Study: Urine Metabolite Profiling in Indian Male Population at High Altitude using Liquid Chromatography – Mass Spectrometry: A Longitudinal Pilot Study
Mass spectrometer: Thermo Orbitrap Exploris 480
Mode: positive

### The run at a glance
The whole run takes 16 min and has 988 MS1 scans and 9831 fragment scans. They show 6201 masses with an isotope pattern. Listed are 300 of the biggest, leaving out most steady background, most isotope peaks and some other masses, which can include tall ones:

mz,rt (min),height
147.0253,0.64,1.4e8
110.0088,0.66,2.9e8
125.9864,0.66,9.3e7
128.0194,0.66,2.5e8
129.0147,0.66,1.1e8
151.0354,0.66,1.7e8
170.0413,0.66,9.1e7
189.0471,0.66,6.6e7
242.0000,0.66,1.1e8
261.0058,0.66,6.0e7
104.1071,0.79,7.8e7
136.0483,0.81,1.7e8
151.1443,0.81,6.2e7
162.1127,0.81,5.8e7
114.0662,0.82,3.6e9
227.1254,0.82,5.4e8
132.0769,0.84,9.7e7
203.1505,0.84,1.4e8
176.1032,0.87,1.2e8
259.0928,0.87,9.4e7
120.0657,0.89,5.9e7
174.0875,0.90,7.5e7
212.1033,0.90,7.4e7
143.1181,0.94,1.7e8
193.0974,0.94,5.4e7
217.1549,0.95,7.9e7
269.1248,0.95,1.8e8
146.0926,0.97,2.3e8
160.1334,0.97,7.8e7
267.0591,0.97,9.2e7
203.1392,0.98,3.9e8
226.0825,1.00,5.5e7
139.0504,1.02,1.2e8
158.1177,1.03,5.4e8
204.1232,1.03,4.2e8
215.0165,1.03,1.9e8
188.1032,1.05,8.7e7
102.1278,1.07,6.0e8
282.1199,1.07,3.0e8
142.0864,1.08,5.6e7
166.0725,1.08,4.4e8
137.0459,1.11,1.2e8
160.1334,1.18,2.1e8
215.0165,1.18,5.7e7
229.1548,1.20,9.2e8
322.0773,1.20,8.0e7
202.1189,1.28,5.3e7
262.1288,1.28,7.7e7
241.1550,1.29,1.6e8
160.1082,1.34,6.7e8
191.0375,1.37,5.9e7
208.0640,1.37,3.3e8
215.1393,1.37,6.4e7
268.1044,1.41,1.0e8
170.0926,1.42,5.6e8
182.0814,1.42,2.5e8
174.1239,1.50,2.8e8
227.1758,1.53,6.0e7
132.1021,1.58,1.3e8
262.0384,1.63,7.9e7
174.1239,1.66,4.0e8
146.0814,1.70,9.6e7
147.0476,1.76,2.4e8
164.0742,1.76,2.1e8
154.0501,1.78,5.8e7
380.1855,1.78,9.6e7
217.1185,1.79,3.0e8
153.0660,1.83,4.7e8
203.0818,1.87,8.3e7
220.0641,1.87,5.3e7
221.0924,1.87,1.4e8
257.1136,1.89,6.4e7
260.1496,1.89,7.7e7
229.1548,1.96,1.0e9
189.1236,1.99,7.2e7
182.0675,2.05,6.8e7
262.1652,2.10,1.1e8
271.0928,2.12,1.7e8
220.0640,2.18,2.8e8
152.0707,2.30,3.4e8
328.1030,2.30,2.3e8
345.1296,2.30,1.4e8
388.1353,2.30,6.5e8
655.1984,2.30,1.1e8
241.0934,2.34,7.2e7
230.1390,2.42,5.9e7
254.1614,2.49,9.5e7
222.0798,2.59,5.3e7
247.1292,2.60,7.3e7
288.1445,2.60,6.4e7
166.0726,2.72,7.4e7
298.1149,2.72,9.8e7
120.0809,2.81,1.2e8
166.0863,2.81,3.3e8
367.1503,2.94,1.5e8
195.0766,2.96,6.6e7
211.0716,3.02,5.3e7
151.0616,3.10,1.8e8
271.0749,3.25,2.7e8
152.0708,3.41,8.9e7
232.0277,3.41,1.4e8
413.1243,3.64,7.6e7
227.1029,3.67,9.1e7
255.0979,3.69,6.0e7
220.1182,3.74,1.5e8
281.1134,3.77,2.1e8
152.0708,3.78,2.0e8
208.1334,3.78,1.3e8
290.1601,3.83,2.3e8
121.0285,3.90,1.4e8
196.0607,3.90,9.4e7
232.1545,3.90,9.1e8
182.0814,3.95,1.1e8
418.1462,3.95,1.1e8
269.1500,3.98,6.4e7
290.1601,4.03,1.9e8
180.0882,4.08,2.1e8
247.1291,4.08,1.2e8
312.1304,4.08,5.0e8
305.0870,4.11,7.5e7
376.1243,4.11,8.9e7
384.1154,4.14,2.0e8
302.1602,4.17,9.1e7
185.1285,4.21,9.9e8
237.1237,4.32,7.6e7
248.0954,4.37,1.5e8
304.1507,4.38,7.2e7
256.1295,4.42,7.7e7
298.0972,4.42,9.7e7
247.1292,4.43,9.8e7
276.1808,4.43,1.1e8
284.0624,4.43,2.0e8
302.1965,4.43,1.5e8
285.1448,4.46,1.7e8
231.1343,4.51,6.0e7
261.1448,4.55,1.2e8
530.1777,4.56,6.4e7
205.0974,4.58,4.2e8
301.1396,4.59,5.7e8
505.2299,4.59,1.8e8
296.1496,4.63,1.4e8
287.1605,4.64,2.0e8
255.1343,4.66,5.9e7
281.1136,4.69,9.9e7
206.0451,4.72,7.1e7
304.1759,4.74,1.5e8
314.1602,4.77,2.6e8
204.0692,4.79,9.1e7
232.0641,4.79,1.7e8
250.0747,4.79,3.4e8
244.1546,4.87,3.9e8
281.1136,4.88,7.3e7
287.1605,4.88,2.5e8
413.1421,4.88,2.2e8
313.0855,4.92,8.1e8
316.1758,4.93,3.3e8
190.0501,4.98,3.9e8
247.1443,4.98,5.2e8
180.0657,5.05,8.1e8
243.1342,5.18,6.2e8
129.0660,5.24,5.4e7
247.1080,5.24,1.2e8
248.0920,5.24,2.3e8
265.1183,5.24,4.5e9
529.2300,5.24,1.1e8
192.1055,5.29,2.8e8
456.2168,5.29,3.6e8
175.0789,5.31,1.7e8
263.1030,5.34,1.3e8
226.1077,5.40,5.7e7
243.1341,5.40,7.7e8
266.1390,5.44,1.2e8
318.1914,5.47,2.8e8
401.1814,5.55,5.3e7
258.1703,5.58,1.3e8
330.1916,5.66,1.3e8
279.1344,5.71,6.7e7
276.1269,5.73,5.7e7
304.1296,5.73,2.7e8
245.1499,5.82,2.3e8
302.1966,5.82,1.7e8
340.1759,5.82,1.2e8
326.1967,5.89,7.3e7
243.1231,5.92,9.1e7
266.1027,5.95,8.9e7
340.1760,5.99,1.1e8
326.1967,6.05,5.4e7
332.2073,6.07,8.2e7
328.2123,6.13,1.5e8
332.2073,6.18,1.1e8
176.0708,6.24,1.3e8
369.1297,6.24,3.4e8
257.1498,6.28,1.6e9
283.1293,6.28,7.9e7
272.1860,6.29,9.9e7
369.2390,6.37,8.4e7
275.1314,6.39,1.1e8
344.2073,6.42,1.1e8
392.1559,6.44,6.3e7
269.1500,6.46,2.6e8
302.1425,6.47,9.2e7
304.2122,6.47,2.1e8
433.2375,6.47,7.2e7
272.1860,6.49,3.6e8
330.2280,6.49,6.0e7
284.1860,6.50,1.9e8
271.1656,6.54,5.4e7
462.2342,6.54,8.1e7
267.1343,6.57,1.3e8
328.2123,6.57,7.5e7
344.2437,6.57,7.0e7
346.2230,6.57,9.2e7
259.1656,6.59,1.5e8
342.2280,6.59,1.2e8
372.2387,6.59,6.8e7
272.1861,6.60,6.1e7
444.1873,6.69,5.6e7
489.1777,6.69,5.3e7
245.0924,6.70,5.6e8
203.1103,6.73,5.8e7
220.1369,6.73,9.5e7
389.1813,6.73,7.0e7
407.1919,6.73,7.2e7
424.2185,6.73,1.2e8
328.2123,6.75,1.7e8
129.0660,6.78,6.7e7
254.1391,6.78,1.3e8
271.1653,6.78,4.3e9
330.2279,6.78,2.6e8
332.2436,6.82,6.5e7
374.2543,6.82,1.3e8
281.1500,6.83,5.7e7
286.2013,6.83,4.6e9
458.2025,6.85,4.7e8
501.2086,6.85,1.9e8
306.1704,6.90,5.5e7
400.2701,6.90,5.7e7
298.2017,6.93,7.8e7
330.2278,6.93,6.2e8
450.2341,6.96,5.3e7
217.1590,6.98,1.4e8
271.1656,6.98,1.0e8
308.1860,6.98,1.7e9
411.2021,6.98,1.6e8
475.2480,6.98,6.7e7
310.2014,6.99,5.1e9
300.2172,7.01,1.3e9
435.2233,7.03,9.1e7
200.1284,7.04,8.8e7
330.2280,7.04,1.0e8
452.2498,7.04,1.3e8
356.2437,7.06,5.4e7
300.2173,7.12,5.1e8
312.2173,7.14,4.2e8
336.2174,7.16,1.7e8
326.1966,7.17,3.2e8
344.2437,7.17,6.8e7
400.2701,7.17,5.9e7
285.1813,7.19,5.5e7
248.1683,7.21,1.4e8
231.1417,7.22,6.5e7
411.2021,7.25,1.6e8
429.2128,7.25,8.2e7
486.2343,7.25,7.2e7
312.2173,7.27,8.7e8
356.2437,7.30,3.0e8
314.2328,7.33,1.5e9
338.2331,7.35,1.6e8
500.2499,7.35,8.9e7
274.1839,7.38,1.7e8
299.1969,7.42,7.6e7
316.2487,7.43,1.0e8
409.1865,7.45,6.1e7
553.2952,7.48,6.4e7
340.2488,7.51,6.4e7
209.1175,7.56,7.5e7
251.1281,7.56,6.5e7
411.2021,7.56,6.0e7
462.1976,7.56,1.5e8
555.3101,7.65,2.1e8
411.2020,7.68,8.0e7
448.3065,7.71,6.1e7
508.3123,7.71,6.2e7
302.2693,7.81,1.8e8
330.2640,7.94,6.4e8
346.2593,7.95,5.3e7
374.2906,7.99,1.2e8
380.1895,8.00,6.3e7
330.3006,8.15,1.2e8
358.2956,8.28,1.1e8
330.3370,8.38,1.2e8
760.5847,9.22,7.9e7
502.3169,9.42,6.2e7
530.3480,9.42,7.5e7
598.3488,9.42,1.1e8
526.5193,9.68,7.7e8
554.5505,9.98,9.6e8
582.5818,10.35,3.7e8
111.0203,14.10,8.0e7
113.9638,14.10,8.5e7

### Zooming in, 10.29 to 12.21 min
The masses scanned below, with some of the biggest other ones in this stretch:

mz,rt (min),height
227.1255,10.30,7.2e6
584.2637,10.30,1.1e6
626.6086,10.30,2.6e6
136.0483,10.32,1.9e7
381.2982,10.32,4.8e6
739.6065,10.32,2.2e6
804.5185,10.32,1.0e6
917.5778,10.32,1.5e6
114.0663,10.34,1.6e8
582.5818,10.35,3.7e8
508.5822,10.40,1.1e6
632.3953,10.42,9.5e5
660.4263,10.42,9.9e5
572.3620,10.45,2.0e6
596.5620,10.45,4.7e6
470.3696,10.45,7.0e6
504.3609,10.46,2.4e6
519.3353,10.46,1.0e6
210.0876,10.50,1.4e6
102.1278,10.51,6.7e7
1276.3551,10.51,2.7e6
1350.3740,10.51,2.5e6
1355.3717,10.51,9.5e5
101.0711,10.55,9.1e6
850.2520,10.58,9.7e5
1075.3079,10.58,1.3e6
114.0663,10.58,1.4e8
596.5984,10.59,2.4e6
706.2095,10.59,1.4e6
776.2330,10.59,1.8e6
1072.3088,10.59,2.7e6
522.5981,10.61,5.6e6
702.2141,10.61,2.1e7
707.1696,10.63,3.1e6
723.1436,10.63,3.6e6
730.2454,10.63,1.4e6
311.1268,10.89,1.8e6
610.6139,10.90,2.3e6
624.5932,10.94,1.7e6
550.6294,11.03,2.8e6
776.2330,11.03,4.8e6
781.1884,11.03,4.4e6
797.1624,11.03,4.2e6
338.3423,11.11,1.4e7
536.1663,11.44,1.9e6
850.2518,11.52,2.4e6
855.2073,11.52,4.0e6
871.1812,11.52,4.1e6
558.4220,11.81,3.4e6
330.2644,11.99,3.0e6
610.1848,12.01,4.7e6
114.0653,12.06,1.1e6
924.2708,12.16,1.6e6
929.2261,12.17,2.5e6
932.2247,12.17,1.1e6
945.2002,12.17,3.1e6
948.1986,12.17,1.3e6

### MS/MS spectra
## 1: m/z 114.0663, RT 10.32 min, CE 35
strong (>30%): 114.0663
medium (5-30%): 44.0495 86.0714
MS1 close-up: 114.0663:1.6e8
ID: Ion formula C4H8N3O+; adduct and structure open. Possibly formed in the source. Estimated probability 1.00.

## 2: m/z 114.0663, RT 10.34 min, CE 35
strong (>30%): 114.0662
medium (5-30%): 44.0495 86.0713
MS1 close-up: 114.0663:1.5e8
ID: Ion formula C4H8N3O+; adduct and structure open. Possibly formed in the source. Estimated probability 1.00.

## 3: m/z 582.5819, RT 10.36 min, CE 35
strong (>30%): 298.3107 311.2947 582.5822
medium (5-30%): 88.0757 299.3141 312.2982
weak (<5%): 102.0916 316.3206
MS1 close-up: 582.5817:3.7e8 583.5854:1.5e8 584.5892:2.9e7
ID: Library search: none. Candidate ion formulas, none certain: C37H76NO3+ 0.79. Top candidate: [M+H]+ of C37H75NO3. Low-mass fragments fit 88.0757 C4H10NO+.

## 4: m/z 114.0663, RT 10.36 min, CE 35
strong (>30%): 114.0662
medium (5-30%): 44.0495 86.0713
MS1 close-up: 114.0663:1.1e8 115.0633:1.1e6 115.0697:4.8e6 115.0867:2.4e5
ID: Ion formula C4H8N3O+; adduct and structure open. Possibly formed in the source. Estimated probability 1.00.

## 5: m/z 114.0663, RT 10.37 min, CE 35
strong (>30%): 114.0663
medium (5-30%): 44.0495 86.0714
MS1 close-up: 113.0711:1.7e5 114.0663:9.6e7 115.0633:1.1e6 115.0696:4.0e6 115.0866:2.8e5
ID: Ion formula C4H8N3O+; adduct and structure open. Possibly formed in the source. Estimated probability 1.00.

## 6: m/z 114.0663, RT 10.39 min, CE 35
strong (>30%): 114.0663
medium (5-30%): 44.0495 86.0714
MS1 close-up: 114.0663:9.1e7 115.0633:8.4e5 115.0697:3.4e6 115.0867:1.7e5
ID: Ion formula C4H8N3O+; adduct and structure open. Possibly formed in the source. Estimated probability 1.00.

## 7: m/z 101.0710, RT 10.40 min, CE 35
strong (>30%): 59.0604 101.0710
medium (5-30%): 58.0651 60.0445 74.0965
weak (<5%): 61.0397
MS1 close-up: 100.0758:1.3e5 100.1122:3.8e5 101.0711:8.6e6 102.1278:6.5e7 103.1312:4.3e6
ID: Ion C4H9N2O+, likely [M+H]+ of C4H8N2O; structure open. Estimated probability 0.79.
Structure candidates for C4H8N2O [M+H]+, most likely first: N-(1-aminoethenyl)acetamide, C=C(N)NC(C)=O (0.19) | N-(methyliminomethyl)acetamide, CN=CNC(C)=O (0.07) | other (0.74)

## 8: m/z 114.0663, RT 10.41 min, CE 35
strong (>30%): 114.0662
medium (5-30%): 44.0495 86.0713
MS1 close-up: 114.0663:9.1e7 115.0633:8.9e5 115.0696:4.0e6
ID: Ion formula C4H8N3O+; adduct and structure open. Possibly formed in the source. Estimated probability 1.00.

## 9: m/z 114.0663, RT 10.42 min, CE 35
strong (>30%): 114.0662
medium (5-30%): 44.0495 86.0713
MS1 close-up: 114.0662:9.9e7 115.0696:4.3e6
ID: Ion formula C4H8N3O+; adduct and structure open. Possibly formed in the source. Estimated probability 1.00.

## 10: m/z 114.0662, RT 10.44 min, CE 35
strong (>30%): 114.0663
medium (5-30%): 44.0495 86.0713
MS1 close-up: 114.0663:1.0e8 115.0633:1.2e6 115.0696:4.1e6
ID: [M+H]+ of C4H7N3O, probably Creatinine, CN1CC(=O)NC1=N. Estimated probability 0.85.
Structure candidates for C4H7N3O [M+H]+, most likely first: Creatinine, CN1CC(=O)NC1=N (0.85) | other (0.15)

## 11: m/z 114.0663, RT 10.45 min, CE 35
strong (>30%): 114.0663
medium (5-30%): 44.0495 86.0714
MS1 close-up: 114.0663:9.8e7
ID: [M+H]+ of C4H7N3O, probably Creatinine, CN1CC(=O)NC1=N. Estimated probability 0.85.
Structure candidates for C4H7N3O [M+H]+, most likely first: Creatinine, CN1CC(=O)NC1=N (0.85) | other (0.15)

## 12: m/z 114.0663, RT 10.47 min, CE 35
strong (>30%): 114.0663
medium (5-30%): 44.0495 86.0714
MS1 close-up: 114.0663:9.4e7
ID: [M+H]+ of C4H7N3O, probably Creatinine, CN1CC(=O)NC1=N. Estimated probability 0.85.
Structure candidates for C4H7N3O [M+H]+, most likely first: Creatinine, CN1CC(=O)NC1=N (0.85) | other (0.15)

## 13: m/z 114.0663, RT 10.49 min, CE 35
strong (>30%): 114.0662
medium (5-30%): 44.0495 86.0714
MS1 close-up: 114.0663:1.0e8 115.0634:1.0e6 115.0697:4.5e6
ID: [M+H]+ of C4H7N3O, probably Creatinine, CN1CC(=O)NC1=N. Estimated probability 0.85.
Structure candidates for C4H7N3O [M+H]+, most likely first: Creatinine, CN1CC(=O)NC1=N (0.85) | other (0.15)

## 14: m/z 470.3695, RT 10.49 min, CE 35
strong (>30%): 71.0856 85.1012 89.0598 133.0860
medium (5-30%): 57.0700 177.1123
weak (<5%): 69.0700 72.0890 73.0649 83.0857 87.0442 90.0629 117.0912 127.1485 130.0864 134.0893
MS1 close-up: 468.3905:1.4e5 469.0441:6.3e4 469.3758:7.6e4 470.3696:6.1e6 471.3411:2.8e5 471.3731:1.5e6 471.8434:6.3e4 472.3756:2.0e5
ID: [M+NH4]+ of C23H48O8; a weak lead is CCCCCCCCCOCCOCCOCCOCCOCCOCCOCCO or something close to it. Estimated probability 0.52.
Structure candidates for C23H48O8 [M+NH4]+, most likely first: CCCCCCCCCOCCOCCOCCOCCOCCOCCOCCO (0.41) | CCC(C)CCCCCOCCOCCOCCOCCOCCOCCOCCO (in silico) (0.03) | CC(C)CCCCCCOCCOCCOCCOCCOCCOCCOCCO (in silico) (0.03) | other (0.53)

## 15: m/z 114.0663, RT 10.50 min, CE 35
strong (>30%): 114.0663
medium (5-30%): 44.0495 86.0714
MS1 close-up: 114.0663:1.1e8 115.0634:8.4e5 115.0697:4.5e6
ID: [M+H]+ of C4H7N3O, probably Creatinine, CN1CC(=O)NC1=N. Estimated probability 0.85.
Structure candidates for C4H7N3O [M+H]+, most likely first: Creatinine, CN1CC(=O)NC1=N (0.85) | other (0.15)

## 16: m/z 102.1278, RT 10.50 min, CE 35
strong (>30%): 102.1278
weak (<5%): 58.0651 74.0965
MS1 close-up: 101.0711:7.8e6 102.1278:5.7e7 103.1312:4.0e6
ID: Ion C6H16N+, likely [M+H]+ of C6H15N; structure open. Estimated probability 0.91.
Structure candidates for C6H15N [M+H]+, most likely first: Triethylamine, CCN(CC)CC (0.49) | other (0.51)

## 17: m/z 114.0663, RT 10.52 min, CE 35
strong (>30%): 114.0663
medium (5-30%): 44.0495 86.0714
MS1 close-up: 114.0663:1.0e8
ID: [M+H]+ of C4H7N3O, probably Creatinine, CN1CC(=O)NC1=N. Estimated probability 0.85.
Structure candidates for C4H7N3O [M+H]+, most likely first: Creatinine, CN1CC(=O)NC1=N (0.85) | other (0.15)

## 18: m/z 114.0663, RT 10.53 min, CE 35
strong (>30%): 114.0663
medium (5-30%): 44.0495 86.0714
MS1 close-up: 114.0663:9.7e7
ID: [M+H]+ of C4H7N3O, probably Creatinine, CN1CC(=O)NC1=N. Estimated probability 0.85.
Structure candidates for C4H7N3O [M+H]+, most likely first: Creatinine, CN1CC(=O)NC1=N (0.85) | other (0.15)

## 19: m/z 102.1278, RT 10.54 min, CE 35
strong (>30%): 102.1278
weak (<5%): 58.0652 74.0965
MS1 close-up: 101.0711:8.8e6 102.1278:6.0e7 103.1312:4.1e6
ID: Ion C6H16N+, likely [M+H]+ of C6H15N; structure open. Estimated probability 0.91.
Structure candidates for C6H15N [M+H]+, most likely first: Triethylamine, CCN(CC)CC (0.49) | other (0.51)

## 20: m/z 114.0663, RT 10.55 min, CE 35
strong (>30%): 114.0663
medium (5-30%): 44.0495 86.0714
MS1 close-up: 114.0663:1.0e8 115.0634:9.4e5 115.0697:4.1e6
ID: [M+H]+ of C4H7N3O, probably Creatinine, CN1CC(=O)NC1=N. Estimated probability 0.85.
Structure candidates for C4H7N3O [M+H]+, most likely first: Creatinine, CN1CC(=O)NC1=N (0.85) | other (0.15)

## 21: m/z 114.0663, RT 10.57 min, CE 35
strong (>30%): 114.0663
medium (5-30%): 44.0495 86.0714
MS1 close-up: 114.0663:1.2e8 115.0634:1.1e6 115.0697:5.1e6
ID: [M+H]+ of C4H7N3O, probably Creatinine, CN1CC(=O)NC1=N. Estimated probability 0.85.
Structure candidates for C4H7N3O [M+H]+, most likely first: Creatinine, CN1CC(=O)NC1=N (0.85) | other (0.15)

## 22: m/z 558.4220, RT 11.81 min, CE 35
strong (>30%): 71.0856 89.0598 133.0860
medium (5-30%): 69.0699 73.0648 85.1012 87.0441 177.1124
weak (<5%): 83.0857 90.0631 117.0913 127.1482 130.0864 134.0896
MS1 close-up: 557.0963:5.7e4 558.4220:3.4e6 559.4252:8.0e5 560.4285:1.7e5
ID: Tentatively CCCCCCCCCOCCOCCOCCOCCOCCOCCOCCOCCOCCO (C27H56O10, [M+NH4]+). Estimated probability 0.56.
Structure candidates for C27H56O10 [M+NH4]+, most likely first: CCCCCCCCCOCCOCCOCCOCCOCCOCCOCCOCCOCCO (0.56) | other (0.44)

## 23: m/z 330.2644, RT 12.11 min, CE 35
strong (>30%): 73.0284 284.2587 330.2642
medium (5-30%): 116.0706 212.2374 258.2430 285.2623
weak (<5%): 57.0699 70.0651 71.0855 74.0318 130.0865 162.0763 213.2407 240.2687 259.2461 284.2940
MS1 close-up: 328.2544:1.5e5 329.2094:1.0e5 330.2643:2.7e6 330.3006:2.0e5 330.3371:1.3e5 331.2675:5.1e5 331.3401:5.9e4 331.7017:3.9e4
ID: Ion formula C18H36NO4+; adduct and structure open. Estimated probability 0.96. Likely class: Carboxylic acids and derivatives.

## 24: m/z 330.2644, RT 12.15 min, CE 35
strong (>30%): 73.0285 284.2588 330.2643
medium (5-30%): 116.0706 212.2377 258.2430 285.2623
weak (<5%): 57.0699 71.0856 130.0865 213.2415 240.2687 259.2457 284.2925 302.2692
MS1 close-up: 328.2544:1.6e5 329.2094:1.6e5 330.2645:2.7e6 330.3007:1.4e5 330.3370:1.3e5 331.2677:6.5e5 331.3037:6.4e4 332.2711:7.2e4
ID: Ion formula C18H36NO4+; adduct and structure open. Estimated probability 0.96.

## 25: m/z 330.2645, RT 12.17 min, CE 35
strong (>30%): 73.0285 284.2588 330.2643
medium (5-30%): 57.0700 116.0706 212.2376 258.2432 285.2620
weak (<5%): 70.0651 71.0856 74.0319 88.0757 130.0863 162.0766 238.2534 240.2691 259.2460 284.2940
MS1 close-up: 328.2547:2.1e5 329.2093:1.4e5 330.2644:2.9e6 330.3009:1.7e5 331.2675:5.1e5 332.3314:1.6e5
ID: Ion formula C18H36NO4+; adduct and structure open. Estimated probability 0.96.

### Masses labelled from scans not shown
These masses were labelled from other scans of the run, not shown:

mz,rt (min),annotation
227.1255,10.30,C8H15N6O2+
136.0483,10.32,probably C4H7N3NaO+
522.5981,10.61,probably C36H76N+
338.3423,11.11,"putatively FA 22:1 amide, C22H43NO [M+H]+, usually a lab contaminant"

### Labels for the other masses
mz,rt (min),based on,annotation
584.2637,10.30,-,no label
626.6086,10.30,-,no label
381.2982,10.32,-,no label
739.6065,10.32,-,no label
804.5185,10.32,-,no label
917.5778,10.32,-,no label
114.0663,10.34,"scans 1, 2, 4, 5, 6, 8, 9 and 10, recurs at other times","likely Creatinine, C4H7N3O [M+H]+ (perhaps background, or a peak's tail)"
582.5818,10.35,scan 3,no label
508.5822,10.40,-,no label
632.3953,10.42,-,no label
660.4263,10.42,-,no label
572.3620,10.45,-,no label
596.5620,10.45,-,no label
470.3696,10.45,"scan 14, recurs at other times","tentatively CCCCCCCCCOCCOCCOCCOCCOCCOCCOCCO or an isomer, C23H48O8 [M+NH4]+, usually a lab contaminant (perhaps background, or a peak's tail)"
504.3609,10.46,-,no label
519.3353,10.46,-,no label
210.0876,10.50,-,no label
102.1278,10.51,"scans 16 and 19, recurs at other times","probably C6H15N [M+H]+ (perhaps background, or a peak's tail)"
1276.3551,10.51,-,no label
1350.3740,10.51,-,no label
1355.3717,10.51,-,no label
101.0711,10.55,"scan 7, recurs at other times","probably C4H8N2O [M+H]+ (perhaps background, or a peak's tail)"
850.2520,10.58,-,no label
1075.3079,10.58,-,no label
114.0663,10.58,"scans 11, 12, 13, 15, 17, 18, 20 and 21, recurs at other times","likely Creatinine, C4H7N3O [M+H]+ (perhaps background, or a peak's tail)"
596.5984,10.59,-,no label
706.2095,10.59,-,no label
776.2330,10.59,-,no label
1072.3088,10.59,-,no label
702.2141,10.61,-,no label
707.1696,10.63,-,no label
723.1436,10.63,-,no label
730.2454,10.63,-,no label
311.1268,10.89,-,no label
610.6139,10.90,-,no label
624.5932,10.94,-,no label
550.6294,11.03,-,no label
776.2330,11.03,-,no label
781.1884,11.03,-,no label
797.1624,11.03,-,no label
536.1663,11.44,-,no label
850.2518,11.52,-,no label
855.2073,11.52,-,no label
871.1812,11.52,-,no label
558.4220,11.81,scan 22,"tentatively CCCCCCCCCOCCOCCOCCOCCOCCOCCOCCOCCOCCO, C27H56O10 [M+NH4]+, usually a lab contaminant"
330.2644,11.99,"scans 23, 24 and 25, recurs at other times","C18H36NO4+ (perhaps background, or a peak's tail)"
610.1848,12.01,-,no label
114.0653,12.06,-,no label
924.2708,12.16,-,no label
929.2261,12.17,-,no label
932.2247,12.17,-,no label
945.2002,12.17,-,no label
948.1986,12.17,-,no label